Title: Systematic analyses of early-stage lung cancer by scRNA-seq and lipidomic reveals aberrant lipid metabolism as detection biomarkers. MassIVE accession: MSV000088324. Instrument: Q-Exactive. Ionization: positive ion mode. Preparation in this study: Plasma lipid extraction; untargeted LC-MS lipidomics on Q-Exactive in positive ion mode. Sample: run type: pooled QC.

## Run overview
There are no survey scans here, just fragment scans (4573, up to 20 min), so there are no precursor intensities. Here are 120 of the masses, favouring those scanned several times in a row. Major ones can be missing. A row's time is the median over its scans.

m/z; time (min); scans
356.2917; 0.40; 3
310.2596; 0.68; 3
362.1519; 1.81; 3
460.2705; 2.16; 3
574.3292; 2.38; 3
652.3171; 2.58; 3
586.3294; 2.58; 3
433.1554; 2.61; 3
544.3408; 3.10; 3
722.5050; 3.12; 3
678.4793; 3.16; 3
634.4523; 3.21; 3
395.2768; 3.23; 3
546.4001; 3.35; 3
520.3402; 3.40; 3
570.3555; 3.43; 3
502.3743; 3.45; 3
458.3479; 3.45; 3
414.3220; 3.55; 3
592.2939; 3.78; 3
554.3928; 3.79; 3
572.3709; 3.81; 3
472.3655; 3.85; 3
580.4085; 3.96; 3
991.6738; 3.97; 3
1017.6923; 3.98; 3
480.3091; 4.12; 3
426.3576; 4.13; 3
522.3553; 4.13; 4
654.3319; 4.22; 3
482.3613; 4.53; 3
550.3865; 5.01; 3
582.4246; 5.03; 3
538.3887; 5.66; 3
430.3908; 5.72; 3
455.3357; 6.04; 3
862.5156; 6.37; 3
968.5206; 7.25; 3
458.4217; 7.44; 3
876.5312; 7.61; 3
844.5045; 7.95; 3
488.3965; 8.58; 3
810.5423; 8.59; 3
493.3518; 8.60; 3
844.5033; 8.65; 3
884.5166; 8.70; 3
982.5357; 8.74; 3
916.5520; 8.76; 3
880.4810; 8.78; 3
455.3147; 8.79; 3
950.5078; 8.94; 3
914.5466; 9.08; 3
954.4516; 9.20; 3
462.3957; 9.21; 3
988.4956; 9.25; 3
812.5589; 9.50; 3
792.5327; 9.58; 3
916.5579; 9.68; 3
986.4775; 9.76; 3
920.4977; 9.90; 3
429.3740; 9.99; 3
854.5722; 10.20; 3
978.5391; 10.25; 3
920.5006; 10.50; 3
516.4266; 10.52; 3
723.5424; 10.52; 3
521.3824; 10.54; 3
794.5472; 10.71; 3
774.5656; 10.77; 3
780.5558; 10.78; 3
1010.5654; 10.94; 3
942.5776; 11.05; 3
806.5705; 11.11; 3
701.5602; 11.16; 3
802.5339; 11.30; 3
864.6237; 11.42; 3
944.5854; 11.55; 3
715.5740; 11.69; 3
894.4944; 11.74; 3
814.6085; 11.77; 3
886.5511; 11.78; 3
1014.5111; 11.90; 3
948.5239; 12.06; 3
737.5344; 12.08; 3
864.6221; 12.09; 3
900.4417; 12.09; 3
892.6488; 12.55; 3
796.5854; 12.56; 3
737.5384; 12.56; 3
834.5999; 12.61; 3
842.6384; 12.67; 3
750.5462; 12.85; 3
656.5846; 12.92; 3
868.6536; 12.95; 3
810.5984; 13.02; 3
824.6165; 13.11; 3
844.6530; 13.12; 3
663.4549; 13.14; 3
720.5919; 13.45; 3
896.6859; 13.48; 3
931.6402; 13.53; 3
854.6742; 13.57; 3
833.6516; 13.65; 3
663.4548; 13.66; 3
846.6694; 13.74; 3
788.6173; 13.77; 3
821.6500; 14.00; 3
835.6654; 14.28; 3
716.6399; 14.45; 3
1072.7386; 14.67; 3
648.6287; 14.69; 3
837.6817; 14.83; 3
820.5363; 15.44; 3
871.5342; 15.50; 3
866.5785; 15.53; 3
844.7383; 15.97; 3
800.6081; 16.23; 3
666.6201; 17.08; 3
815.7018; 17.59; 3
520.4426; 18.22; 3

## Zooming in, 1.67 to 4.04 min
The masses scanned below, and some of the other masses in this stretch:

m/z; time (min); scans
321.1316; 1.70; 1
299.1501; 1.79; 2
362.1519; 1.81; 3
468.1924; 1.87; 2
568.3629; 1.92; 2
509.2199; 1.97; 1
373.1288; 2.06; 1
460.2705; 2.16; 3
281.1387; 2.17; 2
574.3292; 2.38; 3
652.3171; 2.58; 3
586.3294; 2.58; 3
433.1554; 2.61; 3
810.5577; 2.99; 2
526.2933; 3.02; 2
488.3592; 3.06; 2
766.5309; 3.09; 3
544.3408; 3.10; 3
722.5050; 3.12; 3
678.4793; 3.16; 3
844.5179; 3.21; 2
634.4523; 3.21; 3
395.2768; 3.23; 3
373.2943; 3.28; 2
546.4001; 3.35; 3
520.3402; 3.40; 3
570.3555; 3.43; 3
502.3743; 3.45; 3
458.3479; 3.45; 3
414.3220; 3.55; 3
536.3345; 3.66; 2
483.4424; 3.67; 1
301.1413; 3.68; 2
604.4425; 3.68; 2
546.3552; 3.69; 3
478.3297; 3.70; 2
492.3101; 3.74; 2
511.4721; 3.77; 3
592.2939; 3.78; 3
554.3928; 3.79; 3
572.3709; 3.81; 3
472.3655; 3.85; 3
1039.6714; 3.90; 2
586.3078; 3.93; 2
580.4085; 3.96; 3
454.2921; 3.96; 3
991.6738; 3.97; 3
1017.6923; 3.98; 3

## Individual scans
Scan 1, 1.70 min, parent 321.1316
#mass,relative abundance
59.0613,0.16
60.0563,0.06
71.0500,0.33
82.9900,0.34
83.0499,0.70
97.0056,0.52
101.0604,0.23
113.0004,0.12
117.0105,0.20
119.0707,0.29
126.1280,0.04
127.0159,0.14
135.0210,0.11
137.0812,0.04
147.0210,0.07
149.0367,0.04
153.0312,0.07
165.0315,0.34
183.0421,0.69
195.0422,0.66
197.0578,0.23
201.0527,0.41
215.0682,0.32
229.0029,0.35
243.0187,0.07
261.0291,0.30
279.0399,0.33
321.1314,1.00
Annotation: Ion C15H22NaO6+, likely [M+Na]+ of C15H22O6; structure open. This ion alone may not settle the call.
Peak assignments:
  71.0500 C4H7O+
  83.0499 C5H7O+
  101.0604 C5H9O2+
  119.0707 C5H11O3+
  127.0159 C7H4NaO+
  137.0812 C5H13O4+
  201.0527 C10H10NaO3+
  215.0682 C11H12NaO3+
  321.1314 C15H22NaO6+ (precursor)

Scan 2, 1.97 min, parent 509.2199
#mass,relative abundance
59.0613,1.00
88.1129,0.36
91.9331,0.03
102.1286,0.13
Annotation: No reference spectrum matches. No formula scored well. Small ions: 102.1286 C6H16N+, 88.1129 C5H14N+, 59.0613 C2H7N2+.

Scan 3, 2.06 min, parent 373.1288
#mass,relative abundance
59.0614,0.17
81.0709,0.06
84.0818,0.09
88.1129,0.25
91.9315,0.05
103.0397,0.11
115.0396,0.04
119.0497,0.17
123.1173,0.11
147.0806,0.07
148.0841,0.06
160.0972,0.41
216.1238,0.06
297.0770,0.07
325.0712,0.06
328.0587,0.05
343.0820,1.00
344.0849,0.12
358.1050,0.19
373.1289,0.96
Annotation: Ion C20H21O7+, likely [M+H]+ of C20H20O7; structure open.
Peak assignments:
  81.0709 C6H9+
  103.0397 C4H7O3+
  119.0497 C8H7O+
  123.1173 C9H15+
  147.0806 C10H11O+
  297.0770 C17H13O5+
  325.0712 C18H13O6+
  343.0820 C18H15O7+
  358.1050 C19H18O7+•
  373.1289 C20H21O7+ (precursor)
Candidates for C20H20O7 [M+H]+, with the chance of each:
  0.11 Tangeritin, COc1ccc(-c2cc(=O)c3c(OC)c(OC)c(OC)c(OC)c3o2)cc1
  0.10 5,6,7,8-tetramethoxy-2-(2-methoxyphenyl)chromen-4-one, COc1ccccc1-c1cc(=O)c2c(OC)c(OC)c(OC)c(OC)c2o1
  0.79 not listed

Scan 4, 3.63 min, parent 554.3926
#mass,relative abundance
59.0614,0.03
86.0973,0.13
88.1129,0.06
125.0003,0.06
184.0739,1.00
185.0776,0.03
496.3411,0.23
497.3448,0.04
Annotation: Best ion formula, uncertain: C26H57N3O7P+.
Peak assignments:
  86.0973 C5H12N+
  88.1129 C5H14N+
  125.0003 C2H6O4P+
  496.3411 C24H51NO7P+

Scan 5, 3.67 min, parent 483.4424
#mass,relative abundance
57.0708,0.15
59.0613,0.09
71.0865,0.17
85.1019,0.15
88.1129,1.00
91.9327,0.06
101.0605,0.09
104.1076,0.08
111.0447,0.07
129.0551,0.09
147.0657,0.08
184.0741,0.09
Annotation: The ion is C30H59O4+. A better scan would help confirm this. Some main peaks are unassigned, so the spectrum may be mixed.

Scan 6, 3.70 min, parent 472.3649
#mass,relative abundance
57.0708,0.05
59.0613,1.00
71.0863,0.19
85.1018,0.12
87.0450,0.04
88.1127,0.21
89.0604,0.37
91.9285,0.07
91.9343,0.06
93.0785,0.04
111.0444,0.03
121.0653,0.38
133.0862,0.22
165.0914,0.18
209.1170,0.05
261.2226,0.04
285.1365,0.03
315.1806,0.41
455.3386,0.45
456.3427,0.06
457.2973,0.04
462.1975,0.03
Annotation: Best ion formula, uncertain: C26H50NO6+.
Peak assignments:
  57.0708 C4H9+
  71.0863 C5H11+
  85.1018 C6H13+
  121.0653 C8H9O+
  165.0914 C10H13O2+
  209.1170 C12H17O3+
  315.1806 C16H27O6+
  455.3386 C26H47O6+

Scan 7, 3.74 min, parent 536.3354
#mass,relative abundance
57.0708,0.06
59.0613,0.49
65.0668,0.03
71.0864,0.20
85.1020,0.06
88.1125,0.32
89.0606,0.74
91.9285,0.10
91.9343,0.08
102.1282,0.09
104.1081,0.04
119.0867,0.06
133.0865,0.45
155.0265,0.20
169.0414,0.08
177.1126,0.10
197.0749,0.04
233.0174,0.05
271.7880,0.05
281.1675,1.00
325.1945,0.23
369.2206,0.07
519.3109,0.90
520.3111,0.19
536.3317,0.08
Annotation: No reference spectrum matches. Formula candidates: C23H44F2N7O5+, score 0.32; C25H50N3O7S+, score 0.14. Losses from the precursor: NH3 to 519.3109. Small ions: 119.0867 C9H11+, 102.1282 C6H16N+, 89.0606 C4H9O2+, 88.1125 C5H14N+, 85.1020 C6H13+, 71.0864 C5H11+, 59.0613 C2H7N2+, 57.0708 C4H9+. Possible markers: 89.0606 (polyethylene glycol unit).

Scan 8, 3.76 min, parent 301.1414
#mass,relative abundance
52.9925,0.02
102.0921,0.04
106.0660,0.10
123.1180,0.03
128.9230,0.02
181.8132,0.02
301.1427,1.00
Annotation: The ion is C18H21O4+. May be an in-source fragment.

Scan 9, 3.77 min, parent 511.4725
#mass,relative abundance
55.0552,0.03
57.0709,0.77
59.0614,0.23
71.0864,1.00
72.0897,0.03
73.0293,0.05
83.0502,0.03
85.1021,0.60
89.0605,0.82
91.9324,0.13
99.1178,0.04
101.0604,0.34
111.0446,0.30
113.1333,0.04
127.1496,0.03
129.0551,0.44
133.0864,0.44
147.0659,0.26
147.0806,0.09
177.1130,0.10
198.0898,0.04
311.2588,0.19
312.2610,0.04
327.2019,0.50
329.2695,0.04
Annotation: Best ion formula, uncertain: C32H63O4+.
Peak assignments:
  57.0709 C4H9+
  71.0864 C5H11+
  73.0293 C3H5O2+
  85.1021 C6H13+
  101.0604 C5H9O2+
  111.0446 C6H7O2+
  113.1333 C8H17+
  129.0551 C6H9O3+
  147.0659 C6H11O4+
  147.0806 C10H11O+
  311.2588 C19H35O3+
  329.2695 C19H37O4+

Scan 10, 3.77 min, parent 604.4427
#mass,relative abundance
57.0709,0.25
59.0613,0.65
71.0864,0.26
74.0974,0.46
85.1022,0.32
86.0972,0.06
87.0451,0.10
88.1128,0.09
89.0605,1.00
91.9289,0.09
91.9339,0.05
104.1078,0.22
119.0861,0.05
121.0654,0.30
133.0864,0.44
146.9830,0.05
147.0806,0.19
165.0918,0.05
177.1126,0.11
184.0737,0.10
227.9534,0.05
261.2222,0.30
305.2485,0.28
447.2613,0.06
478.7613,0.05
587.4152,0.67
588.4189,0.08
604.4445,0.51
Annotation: Best ion formula, uncertain: C32H62NO9+.
Peak assignments:
  57.0709 C4H9+
  71.0864 C5H11+
  85.1022 C6H13+
  87.0451 C4H7O2+
  119.0861 C9H11+
  121.0654 C8H9O+
  147.0806 C10H11O+
  165.0918 C10H13O2+
  261.2222 C18H29O+
  305.2485 C20H33O2+
  447.2613 C22H39O9+
  587.4152 C32H59O9+
  604.4445 C32H62NO9+ (precursor)

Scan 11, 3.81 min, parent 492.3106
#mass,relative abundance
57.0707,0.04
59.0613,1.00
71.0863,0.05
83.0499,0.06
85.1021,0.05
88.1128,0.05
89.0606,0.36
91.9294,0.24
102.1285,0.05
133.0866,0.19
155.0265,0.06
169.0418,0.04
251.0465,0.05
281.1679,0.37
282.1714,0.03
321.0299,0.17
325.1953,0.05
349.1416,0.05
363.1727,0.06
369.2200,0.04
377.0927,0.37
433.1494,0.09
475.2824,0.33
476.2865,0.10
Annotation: Best ion formula, uncertain: C25H47ClNO6+. Some main peaks are unassigned, so the spectrum may be mixed.

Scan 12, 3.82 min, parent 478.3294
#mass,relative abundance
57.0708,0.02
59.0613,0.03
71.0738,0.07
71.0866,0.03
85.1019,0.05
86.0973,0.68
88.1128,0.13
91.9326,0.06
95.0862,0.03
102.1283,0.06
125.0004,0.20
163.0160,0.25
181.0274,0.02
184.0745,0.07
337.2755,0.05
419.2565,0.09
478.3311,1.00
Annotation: Likely the lipid LPC 16:0 (C24H50NO7P, [M+H-H2O]+).
Peak assignments:
  71.0866 C5H11+
  85.1019 C6H13+
  86.0973 C5H12N+
  88.1128 C5H14N+
  102.1283 C6H16N+
  125.0004 C2H6O4P+
  163.0160 C5H8O4P+
  337.2755 C21H37O3+
  419.2565 C21H40O6P+
  478.3311 C24H49NO6P+ (precursor)

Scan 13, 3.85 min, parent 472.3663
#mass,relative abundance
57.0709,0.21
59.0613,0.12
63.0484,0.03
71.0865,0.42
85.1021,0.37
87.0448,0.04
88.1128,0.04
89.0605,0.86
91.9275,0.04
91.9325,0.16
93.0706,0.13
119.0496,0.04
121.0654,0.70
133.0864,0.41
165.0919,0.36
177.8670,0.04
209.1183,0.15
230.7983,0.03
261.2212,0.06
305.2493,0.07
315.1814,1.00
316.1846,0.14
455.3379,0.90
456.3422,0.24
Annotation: Ion C26H50NO6+, likely [M+NH4]+ of C26H46O6; structure open.
Peak assignments:
  57.0709 C4H9+
  71.0865 C5H11+
  85.1021 C6H13+
  93.0706 C7H9+
  121.0654 C8H9O+
  165.0919 C10H13O2+
  209.1183 C12H17O3+
  315.1814 C16H27O6+
  455.3379 C26H47O6+

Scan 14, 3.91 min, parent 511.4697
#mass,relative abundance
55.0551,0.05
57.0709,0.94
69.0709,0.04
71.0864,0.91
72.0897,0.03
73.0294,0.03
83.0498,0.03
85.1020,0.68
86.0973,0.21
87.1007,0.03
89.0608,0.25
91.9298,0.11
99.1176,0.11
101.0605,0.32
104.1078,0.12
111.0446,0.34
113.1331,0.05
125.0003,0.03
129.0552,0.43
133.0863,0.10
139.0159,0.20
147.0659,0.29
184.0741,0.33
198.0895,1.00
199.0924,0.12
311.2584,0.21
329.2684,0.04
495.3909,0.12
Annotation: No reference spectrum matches. No formula scored well. Small ions: 113.1331 C8H17+, 104.1078 C5H14NO+, 99.1176 C7H15+, 89.0608 C4H9O2+, 86.0973 C5H12N+, 85.1020 C6H13+, 71.0864 C5H11+, 57.0709 C4H9+, 55.0551 C4H7+. Possible markers: 89.0608 (polyethylene glycol unit).

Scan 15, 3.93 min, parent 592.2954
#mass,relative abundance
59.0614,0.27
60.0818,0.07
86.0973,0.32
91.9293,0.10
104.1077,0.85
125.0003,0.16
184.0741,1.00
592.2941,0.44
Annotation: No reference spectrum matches. No formula scored well. Small ions: 104.1077 C5H14NO+, 86.0973 C5H12N+, 60.0818 C3H10N+, 59.0614 C2H7N2+. Possible markers: 104.1077 (choline).

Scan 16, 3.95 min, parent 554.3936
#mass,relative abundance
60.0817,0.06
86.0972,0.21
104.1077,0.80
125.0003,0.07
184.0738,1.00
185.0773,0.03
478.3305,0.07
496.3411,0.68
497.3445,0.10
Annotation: Ion C26H57N3O7P+, likely [M+NH4]+ of C26H53N2O7P; structure open.
Peak assignments:
  60.0817 C3H10N+
  86.0972 C5H12N+
  104.1077 C5H14NO+
  125.0003 C2H6O4P+
  478.3305 C24H49NO6P+
  496.3411 C24H51NO7P+

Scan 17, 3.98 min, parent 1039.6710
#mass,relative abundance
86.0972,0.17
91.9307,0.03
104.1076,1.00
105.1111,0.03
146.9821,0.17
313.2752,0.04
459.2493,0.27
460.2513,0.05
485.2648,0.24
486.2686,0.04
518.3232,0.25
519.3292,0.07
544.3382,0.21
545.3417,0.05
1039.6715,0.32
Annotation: Likely the lipid LPC 18:2 (C26H50NO7P, [2M+H]+). This ion alone may not settle the call.
Peak assignments:
  86.0972 C5H12N+
  104.1076 C5H14NO+
  1039.6715 C52H101N2O14P2+ (precursor)

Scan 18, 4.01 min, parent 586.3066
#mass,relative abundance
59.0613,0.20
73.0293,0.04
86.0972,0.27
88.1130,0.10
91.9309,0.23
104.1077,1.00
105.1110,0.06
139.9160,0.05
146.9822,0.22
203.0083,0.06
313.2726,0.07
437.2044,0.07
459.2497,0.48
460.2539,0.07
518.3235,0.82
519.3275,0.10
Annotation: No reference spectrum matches. No formula scored well. Small ions: 104.1077 C5H14NO+, 88.1130 C5H14N+, 86.0972 C5H12N+, 59.0613 C2H7N2+. Possible markers: 104.1077 (choline), 86.0972 (leucine or isoleucine immonium).

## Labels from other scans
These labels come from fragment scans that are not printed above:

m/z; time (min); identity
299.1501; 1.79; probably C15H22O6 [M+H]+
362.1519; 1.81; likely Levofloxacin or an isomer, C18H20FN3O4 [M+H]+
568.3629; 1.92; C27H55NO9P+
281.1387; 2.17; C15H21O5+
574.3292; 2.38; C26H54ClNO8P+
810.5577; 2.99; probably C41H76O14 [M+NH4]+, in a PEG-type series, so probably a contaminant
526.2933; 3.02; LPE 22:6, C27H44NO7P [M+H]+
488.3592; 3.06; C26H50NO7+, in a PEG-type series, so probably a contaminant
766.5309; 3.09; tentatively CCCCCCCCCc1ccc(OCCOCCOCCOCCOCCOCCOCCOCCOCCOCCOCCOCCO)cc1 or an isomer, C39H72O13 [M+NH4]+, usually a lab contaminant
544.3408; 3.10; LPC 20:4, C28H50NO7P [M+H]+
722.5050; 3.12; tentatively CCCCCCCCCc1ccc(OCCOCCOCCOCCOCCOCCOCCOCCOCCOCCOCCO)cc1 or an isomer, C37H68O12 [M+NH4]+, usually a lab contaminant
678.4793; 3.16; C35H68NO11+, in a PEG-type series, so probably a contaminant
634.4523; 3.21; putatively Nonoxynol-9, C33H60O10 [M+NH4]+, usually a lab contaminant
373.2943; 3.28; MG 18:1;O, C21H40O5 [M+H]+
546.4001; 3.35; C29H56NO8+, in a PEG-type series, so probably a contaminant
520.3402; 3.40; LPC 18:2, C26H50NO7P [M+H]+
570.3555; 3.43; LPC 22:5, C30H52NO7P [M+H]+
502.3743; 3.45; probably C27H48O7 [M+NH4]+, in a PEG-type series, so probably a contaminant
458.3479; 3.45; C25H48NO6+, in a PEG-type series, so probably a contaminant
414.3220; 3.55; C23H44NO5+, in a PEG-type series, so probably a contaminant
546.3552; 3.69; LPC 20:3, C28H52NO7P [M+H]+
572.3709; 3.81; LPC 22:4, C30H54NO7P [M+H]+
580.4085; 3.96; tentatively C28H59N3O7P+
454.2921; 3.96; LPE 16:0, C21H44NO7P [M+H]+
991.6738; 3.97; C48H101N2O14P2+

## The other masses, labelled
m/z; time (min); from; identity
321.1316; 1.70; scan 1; probably C15H22O6 [M+Na]+
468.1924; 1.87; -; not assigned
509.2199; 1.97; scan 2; not assigned
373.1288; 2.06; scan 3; probably C20H20O7 [M+H]+
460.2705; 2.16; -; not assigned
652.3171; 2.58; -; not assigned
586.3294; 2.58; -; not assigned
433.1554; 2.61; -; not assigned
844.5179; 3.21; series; likely a PEG-type polymer or detergent, in a series with steps of C2H4O
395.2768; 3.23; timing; probably [M+Na]+ of the molecule that gives 373.2943 (MG 18:1;O)
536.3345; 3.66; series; likely a PEG-type polymer or detergent, in a series with steps of C2H4O
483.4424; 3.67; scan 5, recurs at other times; probably C30H59O4+ (the spectrum may be mixed) (perhaps background, or a peak's tail)
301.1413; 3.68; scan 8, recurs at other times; probably C18H21O4+ (perhaps background, or a peak's tail)
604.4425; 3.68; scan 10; tentatively C32H62NO9+, in a PEG-type series, so probably a contaminant
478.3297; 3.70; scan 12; likely LPC 16:0, C24H50NO7P [M+H-H2O]+
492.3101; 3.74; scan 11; tentatively C25H47ClNO6+ (the spectrum may be mixed), in a PEG-type series, so probably a contaminant
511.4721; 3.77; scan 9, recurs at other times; tentatively C32H63O4+ (perhaps background, or a peak's tail)
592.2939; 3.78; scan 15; not assigned
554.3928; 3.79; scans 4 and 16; probably C26H53N2O7P [M+NH4]+
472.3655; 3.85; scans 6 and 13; probably C26H46O6 [M+NH4]+, in a PEG-type series, so probably a contaminant
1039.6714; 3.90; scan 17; likely LPC 18:2, C26H50NO7P [2M+H]+
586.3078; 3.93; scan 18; not assigned
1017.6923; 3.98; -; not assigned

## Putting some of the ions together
- At 3.28 min, 2 masses probably come from one molecule, MG 18:1;O (C21H40O5): 373.2943 [M+H]+ and 395.2768 [M+Na]+.